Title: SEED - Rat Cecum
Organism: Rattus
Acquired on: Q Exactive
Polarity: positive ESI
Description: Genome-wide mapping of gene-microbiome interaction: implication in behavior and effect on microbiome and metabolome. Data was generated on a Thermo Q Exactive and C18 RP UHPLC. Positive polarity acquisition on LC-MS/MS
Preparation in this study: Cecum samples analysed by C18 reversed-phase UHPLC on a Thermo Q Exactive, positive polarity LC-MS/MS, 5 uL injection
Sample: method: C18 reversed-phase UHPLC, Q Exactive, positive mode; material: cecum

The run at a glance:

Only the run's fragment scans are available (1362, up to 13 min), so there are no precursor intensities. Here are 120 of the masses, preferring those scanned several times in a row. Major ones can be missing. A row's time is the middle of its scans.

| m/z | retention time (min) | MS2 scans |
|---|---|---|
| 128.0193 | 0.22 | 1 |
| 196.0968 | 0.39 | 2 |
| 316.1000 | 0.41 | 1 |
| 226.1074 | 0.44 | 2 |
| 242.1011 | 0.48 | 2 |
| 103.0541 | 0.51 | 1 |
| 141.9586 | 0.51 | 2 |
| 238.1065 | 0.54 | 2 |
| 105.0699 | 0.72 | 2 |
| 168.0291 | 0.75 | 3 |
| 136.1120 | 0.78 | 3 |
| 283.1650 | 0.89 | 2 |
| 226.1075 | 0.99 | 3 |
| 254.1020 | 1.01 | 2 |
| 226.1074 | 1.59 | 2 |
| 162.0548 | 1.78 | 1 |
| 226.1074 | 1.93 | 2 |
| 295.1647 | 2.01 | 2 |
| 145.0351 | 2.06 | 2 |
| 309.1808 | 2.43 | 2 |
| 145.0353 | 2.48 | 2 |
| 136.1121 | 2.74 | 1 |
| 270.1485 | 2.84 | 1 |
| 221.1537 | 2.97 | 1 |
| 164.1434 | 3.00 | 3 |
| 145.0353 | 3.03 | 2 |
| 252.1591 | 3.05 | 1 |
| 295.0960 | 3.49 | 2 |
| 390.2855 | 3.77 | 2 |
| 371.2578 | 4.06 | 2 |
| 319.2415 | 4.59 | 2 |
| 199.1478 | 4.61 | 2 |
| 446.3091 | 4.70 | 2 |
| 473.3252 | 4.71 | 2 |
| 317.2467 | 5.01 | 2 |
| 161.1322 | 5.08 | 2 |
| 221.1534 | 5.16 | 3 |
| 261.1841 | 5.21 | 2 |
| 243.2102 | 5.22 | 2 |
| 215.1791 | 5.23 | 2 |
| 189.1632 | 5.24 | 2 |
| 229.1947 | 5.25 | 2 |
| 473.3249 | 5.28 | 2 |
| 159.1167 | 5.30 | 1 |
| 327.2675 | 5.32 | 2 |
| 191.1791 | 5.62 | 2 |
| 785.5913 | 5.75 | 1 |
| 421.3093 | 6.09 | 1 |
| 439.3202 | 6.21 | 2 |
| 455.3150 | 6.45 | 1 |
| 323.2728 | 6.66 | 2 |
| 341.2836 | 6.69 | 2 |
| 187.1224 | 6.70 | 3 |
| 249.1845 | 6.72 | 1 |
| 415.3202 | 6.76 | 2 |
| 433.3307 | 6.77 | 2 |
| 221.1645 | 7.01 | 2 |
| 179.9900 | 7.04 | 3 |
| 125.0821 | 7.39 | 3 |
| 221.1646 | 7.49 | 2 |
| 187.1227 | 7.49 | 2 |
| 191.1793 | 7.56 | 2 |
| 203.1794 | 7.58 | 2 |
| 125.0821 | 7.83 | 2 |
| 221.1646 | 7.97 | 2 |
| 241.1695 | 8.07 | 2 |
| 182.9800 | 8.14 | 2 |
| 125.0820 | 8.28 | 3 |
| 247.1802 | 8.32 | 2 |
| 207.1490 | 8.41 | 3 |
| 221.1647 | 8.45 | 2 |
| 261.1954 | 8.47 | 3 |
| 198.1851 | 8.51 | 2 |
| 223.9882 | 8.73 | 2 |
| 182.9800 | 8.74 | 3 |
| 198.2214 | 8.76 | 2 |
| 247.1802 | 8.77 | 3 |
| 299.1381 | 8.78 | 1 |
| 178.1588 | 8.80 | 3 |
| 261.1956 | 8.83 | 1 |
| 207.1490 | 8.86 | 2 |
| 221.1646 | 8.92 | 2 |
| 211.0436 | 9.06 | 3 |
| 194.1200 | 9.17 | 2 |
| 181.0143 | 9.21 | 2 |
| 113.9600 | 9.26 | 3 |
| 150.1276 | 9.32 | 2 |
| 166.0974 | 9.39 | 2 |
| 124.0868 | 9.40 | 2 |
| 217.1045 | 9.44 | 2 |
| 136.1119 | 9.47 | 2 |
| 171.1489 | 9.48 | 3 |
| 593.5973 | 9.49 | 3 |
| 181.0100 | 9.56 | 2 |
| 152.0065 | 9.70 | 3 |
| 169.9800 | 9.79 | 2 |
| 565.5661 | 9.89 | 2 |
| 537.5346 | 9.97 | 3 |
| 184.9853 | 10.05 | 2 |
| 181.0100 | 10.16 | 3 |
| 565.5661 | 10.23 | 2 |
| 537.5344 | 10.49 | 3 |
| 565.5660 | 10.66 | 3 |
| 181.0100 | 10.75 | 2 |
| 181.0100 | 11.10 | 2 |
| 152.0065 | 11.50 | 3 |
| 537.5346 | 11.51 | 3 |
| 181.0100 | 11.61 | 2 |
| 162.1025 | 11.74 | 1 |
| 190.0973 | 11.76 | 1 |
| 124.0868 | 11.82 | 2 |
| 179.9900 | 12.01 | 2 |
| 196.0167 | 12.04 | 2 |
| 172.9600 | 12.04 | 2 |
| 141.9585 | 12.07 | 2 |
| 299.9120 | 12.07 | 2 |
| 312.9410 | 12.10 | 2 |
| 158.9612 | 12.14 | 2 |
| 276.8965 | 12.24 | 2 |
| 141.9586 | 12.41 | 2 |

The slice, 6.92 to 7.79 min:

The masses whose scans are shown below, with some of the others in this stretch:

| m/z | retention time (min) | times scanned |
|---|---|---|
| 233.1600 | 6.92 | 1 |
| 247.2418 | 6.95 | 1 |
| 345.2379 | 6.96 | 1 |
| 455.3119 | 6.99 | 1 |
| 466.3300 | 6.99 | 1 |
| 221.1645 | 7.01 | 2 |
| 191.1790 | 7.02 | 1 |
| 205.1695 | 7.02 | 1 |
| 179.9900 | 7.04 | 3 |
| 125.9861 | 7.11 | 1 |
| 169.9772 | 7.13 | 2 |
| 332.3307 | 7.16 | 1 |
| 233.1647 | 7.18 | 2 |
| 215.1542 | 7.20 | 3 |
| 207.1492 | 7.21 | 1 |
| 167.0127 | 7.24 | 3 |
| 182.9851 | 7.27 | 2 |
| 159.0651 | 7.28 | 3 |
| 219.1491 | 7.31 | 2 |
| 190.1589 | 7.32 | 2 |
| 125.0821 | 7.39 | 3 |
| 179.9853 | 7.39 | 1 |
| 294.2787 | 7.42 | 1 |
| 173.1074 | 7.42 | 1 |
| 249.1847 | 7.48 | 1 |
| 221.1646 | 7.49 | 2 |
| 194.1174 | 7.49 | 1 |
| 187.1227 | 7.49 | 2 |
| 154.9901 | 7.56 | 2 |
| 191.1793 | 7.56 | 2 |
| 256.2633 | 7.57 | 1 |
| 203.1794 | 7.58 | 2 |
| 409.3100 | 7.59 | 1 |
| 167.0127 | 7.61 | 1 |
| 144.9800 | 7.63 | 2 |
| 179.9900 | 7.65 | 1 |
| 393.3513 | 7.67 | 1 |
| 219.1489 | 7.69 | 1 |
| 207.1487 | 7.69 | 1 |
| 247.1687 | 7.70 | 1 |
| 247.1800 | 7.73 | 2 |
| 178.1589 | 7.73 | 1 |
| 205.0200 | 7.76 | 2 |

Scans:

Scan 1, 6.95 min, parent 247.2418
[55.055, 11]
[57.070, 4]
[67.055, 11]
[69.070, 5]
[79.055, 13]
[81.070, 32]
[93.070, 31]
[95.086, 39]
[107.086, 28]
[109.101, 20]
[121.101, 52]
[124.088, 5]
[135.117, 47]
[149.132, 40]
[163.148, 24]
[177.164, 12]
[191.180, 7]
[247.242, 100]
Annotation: Ion formula C18H31+; adduct and structure open.
Annotated peaks:
- 247.242 C18H31+ precursor
- 191.180 C14H23+ loss of C4H8
- 177.164 C13H21+ loss of C5H10
- 163.148 C12H19+ loss of C6H12
- 149.132 C11H17+ loss of C7H14
- 135.117 C10H15+
- 121.101 C9H13+
- 109.101 C8H13+
- 107.086 C8H11+
- 95.086 C7H11+
- 93.070 C7H9+
- 81.070 C6H9+
- 79.055 C6H7+
- 69.070 C5H9+
- 67.055 C5H7+
- 57.070 C4H9+
- 55.055 C4H7+

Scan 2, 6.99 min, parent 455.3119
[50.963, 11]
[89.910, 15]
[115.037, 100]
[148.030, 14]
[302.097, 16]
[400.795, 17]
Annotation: Likely formula C27H44O4 ([M+Na]+, ion C27H44NaO4+). Another ion of the same compound would help confirm this.
Annotated peaks:
- 115.037 C3H8NaO3+

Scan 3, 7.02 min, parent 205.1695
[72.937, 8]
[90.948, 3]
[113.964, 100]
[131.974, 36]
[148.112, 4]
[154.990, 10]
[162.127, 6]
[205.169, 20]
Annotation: Ion formula probably C13H21N2+. The call may need more than this one scan. Some main peaks are unassigned, so the spectrum may be mixed.

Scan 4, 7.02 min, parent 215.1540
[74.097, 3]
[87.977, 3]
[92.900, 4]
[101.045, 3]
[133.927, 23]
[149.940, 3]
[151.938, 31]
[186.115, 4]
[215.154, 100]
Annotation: Reads as inorganic or metal-containing ion. A better scan would help confirm this.

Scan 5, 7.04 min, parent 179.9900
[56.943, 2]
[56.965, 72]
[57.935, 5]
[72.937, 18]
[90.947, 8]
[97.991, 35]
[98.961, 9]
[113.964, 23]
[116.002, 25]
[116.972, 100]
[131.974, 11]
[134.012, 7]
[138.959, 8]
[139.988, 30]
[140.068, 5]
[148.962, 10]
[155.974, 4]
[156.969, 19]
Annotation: Reads as inorganic or metal-containing ion.

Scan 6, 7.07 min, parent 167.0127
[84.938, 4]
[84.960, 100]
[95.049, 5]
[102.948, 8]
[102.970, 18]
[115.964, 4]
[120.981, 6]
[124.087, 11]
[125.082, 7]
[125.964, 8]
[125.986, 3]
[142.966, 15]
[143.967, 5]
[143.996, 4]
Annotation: Reads as inorganic or metal-containing ion.

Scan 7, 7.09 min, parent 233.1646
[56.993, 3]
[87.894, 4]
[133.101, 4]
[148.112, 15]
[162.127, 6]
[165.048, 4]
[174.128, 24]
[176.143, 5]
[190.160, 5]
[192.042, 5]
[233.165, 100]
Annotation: Likely formula C14H20N2O ([M+H]+, ion C14H21N2O+).
Annotated peaks:
- 233.165 C14H21N2O+ precursor
- 190.160 C13H20N+ loss of HNCO
- 176.143 C12H18N+ loss of C2H3NO
- 174.128 C12H16N+ loss of C2H5NO
- 162.127 C11H16N+ loss of C3H5NO
- 148.112 C10H14N+ loss of C4H7NO
- 133.101 C10H13+

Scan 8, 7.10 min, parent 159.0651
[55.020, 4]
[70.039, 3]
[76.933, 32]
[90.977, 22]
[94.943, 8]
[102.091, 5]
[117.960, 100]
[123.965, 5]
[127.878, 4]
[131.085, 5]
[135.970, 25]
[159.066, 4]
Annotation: Reads as inorganic or metal-containing ion.

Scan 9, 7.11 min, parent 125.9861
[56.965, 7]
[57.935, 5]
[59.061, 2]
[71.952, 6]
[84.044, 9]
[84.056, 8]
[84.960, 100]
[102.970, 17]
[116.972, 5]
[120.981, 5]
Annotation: Probably not a sample metabolite as such: calcium adduct ion, CaC3H4NO2+.

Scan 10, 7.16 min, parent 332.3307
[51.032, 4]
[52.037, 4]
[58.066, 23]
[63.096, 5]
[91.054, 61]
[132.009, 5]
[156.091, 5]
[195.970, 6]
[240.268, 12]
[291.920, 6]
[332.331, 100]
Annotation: [M]+ of C23H42N: Benzyl-dimethyl-tetradecylammonium, CCCCCCCCCCCCCC[N+](C)(C)Cc1ccccc1, or an isomer much like it. Likely class: Benzene and substituted derivatives.
Annotated peaks:
- 332.331 C23H42N+ precursor
- 240.268 C16H34N+ loss of C7H8
- 91.054 C7H7+
- 58.066 C3H8N+

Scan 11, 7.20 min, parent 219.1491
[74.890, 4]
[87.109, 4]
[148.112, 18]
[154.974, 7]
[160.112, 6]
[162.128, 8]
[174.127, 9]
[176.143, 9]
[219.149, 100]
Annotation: Likely formula C13H18N2O ([M+H]+, ion C13H19N2O+).
Annotated peaks:
- 219.149 C13H19N2O+ precursor
- 176.143 C12H18N+ loss of HNCO
- 174.127 C12H16N+ loss of CH3NO
- 162.128 C11H16N+ loss of C2H3NO
- 160.112 C11H14N+ loss of C2H5NO
- 148.112 C10H14N+ loss of C3H5NO

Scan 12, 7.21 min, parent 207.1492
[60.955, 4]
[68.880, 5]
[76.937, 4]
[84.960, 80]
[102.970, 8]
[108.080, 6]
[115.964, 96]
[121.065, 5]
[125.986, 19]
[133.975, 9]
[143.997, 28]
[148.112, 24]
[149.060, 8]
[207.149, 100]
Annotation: Fragments with one fitting formula: 148.112 C10H14N+, 121.065 C8H9O+, 108.080 C7H10N+.

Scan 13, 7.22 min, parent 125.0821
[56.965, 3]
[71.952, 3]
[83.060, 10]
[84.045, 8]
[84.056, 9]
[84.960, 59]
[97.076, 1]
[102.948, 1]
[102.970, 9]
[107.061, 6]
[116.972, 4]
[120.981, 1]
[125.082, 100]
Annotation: Fragments with one fitting formula: 84.056 C3H6N3+, 84.045 C4H6NO+, 83.060 C4H7N2+.

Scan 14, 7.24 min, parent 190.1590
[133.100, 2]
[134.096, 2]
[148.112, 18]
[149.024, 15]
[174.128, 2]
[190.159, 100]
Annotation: Ion formula C13H20N+; adduct and structure open.
Ranked candidates for C13H19N [M+H]+:
- 3,3-dimethyl-6-propan-2-yl-1,2-dihydroindole, CC(C)c1ccc2c(c1)NCC2(C)C: 0.04
- 2-methyl-8-propan-2-yl-1,2,3,4-tetrahydroquinoline, CC1CCc2cccc(C(C)C)c2N1: 0.04
- 3,3-dimethyl-7-propan-2-yl-1,2-dihydroindole, CC(C)c1cccc2c1NCC2(C)C: 0.04
- other: 0.88
Annotated peaks:
- 190.159 C13H20N+ precursor
- 174.128 C12H16N+ loss of CH4
- 148.112 C10H14N+ loss of C3H6
- 134.096 C9H12N+ loss of C4H8
- 133.100 C10H13+ loss of C3H7N

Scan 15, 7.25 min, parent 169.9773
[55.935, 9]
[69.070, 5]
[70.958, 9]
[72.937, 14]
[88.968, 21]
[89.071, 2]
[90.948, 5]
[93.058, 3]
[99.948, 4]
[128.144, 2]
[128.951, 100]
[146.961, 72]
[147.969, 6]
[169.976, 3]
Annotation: Reads as inorganic or metal-containing ion.

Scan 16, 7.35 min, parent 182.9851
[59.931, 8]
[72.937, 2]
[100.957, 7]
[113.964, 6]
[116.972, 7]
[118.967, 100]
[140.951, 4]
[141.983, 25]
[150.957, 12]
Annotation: Reads as inorganic or metal-containing ion.

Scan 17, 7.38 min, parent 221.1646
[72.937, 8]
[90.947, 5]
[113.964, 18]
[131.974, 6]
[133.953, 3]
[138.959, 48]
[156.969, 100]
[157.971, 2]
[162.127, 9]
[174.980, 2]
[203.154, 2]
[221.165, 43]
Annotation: Reads as inorganic or metal-containing ion.

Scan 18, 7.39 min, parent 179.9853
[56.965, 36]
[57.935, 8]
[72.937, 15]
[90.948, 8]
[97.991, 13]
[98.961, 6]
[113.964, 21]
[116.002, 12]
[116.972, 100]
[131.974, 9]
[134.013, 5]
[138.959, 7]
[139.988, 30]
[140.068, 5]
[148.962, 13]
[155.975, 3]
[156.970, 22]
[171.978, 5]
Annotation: Reads as inorganic or metal-containing ion.

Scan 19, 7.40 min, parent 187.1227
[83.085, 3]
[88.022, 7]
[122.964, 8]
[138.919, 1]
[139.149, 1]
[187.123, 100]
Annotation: Ion formula probably C12H15N2+.

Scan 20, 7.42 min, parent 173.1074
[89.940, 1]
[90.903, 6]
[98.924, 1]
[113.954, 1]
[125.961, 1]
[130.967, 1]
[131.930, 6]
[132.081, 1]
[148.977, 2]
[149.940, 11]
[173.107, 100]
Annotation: Reads as inorganic or metal-containing ion.

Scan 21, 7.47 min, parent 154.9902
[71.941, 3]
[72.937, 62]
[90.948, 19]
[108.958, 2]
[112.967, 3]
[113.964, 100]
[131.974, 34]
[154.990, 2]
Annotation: Reads as inorganic or metal-containing ion.

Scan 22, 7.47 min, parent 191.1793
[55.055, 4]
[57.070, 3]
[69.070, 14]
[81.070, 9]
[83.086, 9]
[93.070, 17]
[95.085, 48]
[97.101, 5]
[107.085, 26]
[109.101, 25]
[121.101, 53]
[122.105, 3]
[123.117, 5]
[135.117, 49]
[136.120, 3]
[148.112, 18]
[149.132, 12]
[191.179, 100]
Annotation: Ion formula C14H23+; adduct and structure open.
Annotated peaks:
- 191.179 C14H23+ precursor
- 149.132 C11H17+ loss of C3H6
- 135.117 C10H15+ loss of C4H8
- 123.117 C9H15+ loss of C5H8
- 121.101 C9H13+ loss of C5H10
- 109.101 C8H13+ loss of C6H10
- 107.085 C8H11+ loss of C6H12
- 97.101 C7H13+ loss of C7H10
- 95.085 C7H11+ loss of C7H12
- 93.070 C7H9+ loss of C7H14
- 83.086 C6H11+
- 81.070 C6H9+
- 69.070 C5H9+
- 57.070 C4H9+
- 55.055 C4H7+

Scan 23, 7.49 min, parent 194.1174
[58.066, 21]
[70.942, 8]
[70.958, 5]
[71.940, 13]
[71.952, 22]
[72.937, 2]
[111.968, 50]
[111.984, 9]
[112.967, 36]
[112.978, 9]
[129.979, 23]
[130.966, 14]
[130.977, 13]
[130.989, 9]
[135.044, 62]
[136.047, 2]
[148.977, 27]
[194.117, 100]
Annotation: Likely formula C11H16NO2 ([M]+, ion C11H16NO2+). Some main peaks are unassigned, so the spectrum may be mixed.

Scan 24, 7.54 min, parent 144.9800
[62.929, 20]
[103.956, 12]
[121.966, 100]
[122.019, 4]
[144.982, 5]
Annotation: Reads as inorganic or metal-containing ion.

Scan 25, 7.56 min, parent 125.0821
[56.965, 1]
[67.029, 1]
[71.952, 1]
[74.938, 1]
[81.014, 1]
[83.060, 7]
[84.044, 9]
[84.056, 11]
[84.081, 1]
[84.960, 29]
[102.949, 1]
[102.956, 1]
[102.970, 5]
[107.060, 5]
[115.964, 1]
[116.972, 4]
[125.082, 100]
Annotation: Fragments with one fitting formula: 84.056 C3H6N3+, 84.044 C4H6NO+, 83.060 C4H7N2+. Commonly read as 84.044 (glutamate or glutamine fragment), though other structures fit.

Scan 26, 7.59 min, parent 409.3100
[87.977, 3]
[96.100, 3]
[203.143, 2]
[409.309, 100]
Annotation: Ion formula probably C28H41O2+. A better scan would help confirm this.

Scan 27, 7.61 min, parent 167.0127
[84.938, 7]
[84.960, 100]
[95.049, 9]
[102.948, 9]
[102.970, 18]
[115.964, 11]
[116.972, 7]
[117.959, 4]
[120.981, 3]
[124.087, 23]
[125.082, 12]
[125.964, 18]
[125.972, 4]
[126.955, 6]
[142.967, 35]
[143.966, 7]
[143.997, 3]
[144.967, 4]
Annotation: Reads as inorganic or metal-containing ion.

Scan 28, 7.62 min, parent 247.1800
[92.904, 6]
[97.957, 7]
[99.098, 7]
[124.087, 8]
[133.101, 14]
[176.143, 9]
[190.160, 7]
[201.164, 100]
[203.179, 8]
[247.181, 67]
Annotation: Likely formula C15H22N2O ([M+H]+, ion C15H23N2O+).

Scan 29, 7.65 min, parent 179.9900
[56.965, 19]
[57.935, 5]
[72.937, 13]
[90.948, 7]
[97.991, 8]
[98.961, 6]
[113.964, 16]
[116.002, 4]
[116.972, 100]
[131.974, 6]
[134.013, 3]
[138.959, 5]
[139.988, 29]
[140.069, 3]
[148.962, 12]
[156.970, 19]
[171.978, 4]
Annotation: Reads as inorganic or metal-containing ion.

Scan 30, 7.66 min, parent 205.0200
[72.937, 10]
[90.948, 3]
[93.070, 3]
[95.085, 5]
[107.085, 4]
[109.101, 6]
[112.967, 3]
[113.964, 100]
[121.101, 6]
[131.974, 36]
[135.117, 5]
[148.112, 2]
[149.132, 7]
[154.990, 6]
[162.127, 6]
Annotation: Reads as inorganic or metal-containing ion.

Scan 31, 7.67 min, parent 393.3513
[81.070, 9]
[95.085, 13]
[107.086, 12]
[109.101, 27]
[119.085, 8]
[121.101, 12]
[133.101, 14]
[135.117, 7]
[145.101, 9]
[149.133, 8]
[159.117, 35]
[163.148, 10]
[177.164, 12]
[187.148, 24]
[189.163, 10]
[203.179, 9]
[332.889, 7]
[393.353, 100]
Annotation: Ion formula probably C29H45+.
Ranked candidates for C29H44 [M+H]+:
- Cc1ccc2c(c1C)CCC1C2(C)CCC2C3(C)CCCC(C)(C)C3CCC12C: 0.12
- other: 0.88
Annotated peaks:
- 393.353 C29H45+ precursor
- 203.179 C15H23+
- 189.163 C14H21+
- 187.148 C14H19+
- 177.164 C13H21+
- 163.148 C12H19+
- 159.117 C12H15+
- 149.133 C11H17+
- 145.101 C11H13+
- 135.117 C10H15+
- 133.101 C10H13+
- 121.101 C9H13+
- 119.085 C9H11+
- 109.101 C8H13+
- 107.086 C8H11+
- 95.085 C7H11+
- 81.070 C6H9+

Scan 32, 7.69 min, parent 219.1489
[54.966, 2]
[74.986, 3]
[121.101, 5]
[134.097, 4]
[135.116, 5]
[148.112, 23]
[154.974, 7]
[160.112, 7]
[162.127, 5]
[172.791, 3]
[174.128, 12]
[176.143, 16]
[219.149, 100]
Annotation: Likely formula C13H18N2O ([M+H]+, ion C13H19N2O+).
Annotated peaks:
- 219.149 C13H19N2O+ precursor
- 176.143 C12H18N+ loss of HNCO
- 174.128 C12H16N+ loss of CH3NO
- 162.127 C11H16N+ loss of C2H3NO
- 160.112 C11H14N+ loss of C2H5NO
- 148.112 C10H14N+ loss of C3H5NO
- 135.116 C10H15+ loss of C3H4N2O
- 134.097 C9H12N+ loss of C4H7NO
- 121.101 C9H13+ loss of C4H6N2O

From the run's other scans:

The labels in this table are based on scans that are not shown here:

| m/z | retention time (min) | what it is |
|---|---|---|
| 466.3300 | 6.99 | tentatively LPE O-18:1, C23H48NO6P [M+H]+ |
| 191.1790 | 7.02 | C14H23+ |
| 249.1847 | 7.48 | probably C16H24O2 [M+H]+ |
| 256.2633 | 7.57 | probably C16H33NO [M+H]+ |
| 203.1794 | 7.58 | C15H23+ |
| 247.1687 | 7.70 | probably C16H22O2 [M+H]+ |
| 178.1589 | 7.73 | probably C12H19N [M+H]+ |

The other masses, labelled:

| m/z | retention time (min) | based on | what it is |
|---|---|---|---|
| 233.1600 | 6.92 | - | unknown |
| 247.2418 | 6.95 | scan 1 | C18H31+ |
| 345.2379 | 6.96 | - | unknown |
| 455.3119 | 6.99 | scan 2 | probably C27H44O4 [M+Na]+ |
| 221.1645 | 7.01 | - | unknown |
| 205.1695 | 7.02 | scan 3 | tentatively C13H21N2+ (the spectrum may be mixed) |
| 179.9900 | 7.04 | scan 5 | probably an inorganic or metal-containing ion |
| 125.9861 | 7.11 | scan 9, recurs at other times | probably a calcium adduct ion (perhaps background, or a peak's tail) |
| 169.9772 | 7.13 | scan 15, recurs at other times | probably an inorganic or metal-containing ion (perhaps background, or a peak's tail) |
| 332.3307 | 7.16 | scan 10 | Benzyl-dimethyl-tetradecylammonium or an isomer, C23H42N [M]+, usually a lab contaminant |
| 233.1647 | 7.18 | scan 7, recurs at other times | probably C14H20N2O [M+H]+ (perhaps background, or a peak's tail) |
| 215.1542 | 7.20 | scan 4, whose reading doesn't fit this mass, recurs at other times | unknown (perhaps background, or a peak's tail) |
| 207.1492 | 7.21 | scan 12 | unknown |
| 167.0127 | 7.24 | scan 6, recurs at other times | probably an inorganic or metal-containing ion (perhaps background, or a peak's tail) |
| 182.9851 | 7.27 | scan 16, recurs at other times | probably an inorganic or metal-containing ion (perhaps background, or a peak's tail) |
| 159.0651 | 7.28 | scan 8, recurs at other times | probably an inorganic or metal-containing ion (perhaps background, or a peak's tail) |
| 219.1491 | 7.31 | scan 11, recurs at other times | probably C13H18N2O [M+H]+ (perhaps background, or a peak's tail) |
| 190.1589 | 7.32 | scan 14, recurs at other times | C13H20N+ (perhaps background, or a peak's tail) |
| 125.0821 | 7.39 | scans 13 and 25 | unknown |
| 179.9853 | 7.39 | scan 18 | probably an inorganic or metal-containing ion |
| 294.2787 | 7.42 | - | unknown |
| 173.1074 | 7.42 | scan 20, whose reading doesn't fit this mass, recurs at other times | unknown (perhaps background, or a peak's tail) |
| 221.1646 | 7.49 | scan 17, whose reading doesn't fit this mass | unknown |
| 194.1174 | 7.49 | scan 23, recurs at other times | probably C11H16NO2 [M]+ (the spectrum may be mixed) (perhaps background, or a peak's tail) |
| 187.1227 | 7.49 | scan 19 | tentatively C12H15N2+ |
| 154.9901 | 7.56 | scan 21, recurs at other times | probably an inorganic or metal-containing ion (perhaps background, or a peak's tail) |
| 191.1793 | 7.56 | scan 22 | C14H23+ |
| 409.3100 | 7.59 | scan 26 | tentatively C28H41O2+ |
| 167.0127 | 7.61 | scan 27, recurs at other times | probably an inorganic or metal-containing ion (perhaps background, or a peak's tail) |
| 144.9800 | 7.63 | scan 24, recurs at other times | probably an inorganic or metal-containing ion (perhaps background, or a peak's tail) |
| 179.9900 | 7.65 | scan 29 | probably an inorganic or metal-containing ion |
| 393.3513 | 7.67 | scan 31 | tentatively C29H45+ |
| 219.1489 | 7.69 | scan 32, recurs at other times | probably C13H18N2O [M+H]+ (perhaps background, or a peak's tail) |
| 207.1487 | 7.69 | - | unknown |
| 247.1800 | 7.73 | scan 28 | probably C15H22N2O [M+H]+ |
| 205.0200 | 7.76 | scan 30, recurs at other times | probably an inorganic or metal-containing ion (perhaps background, or a peak's tail) |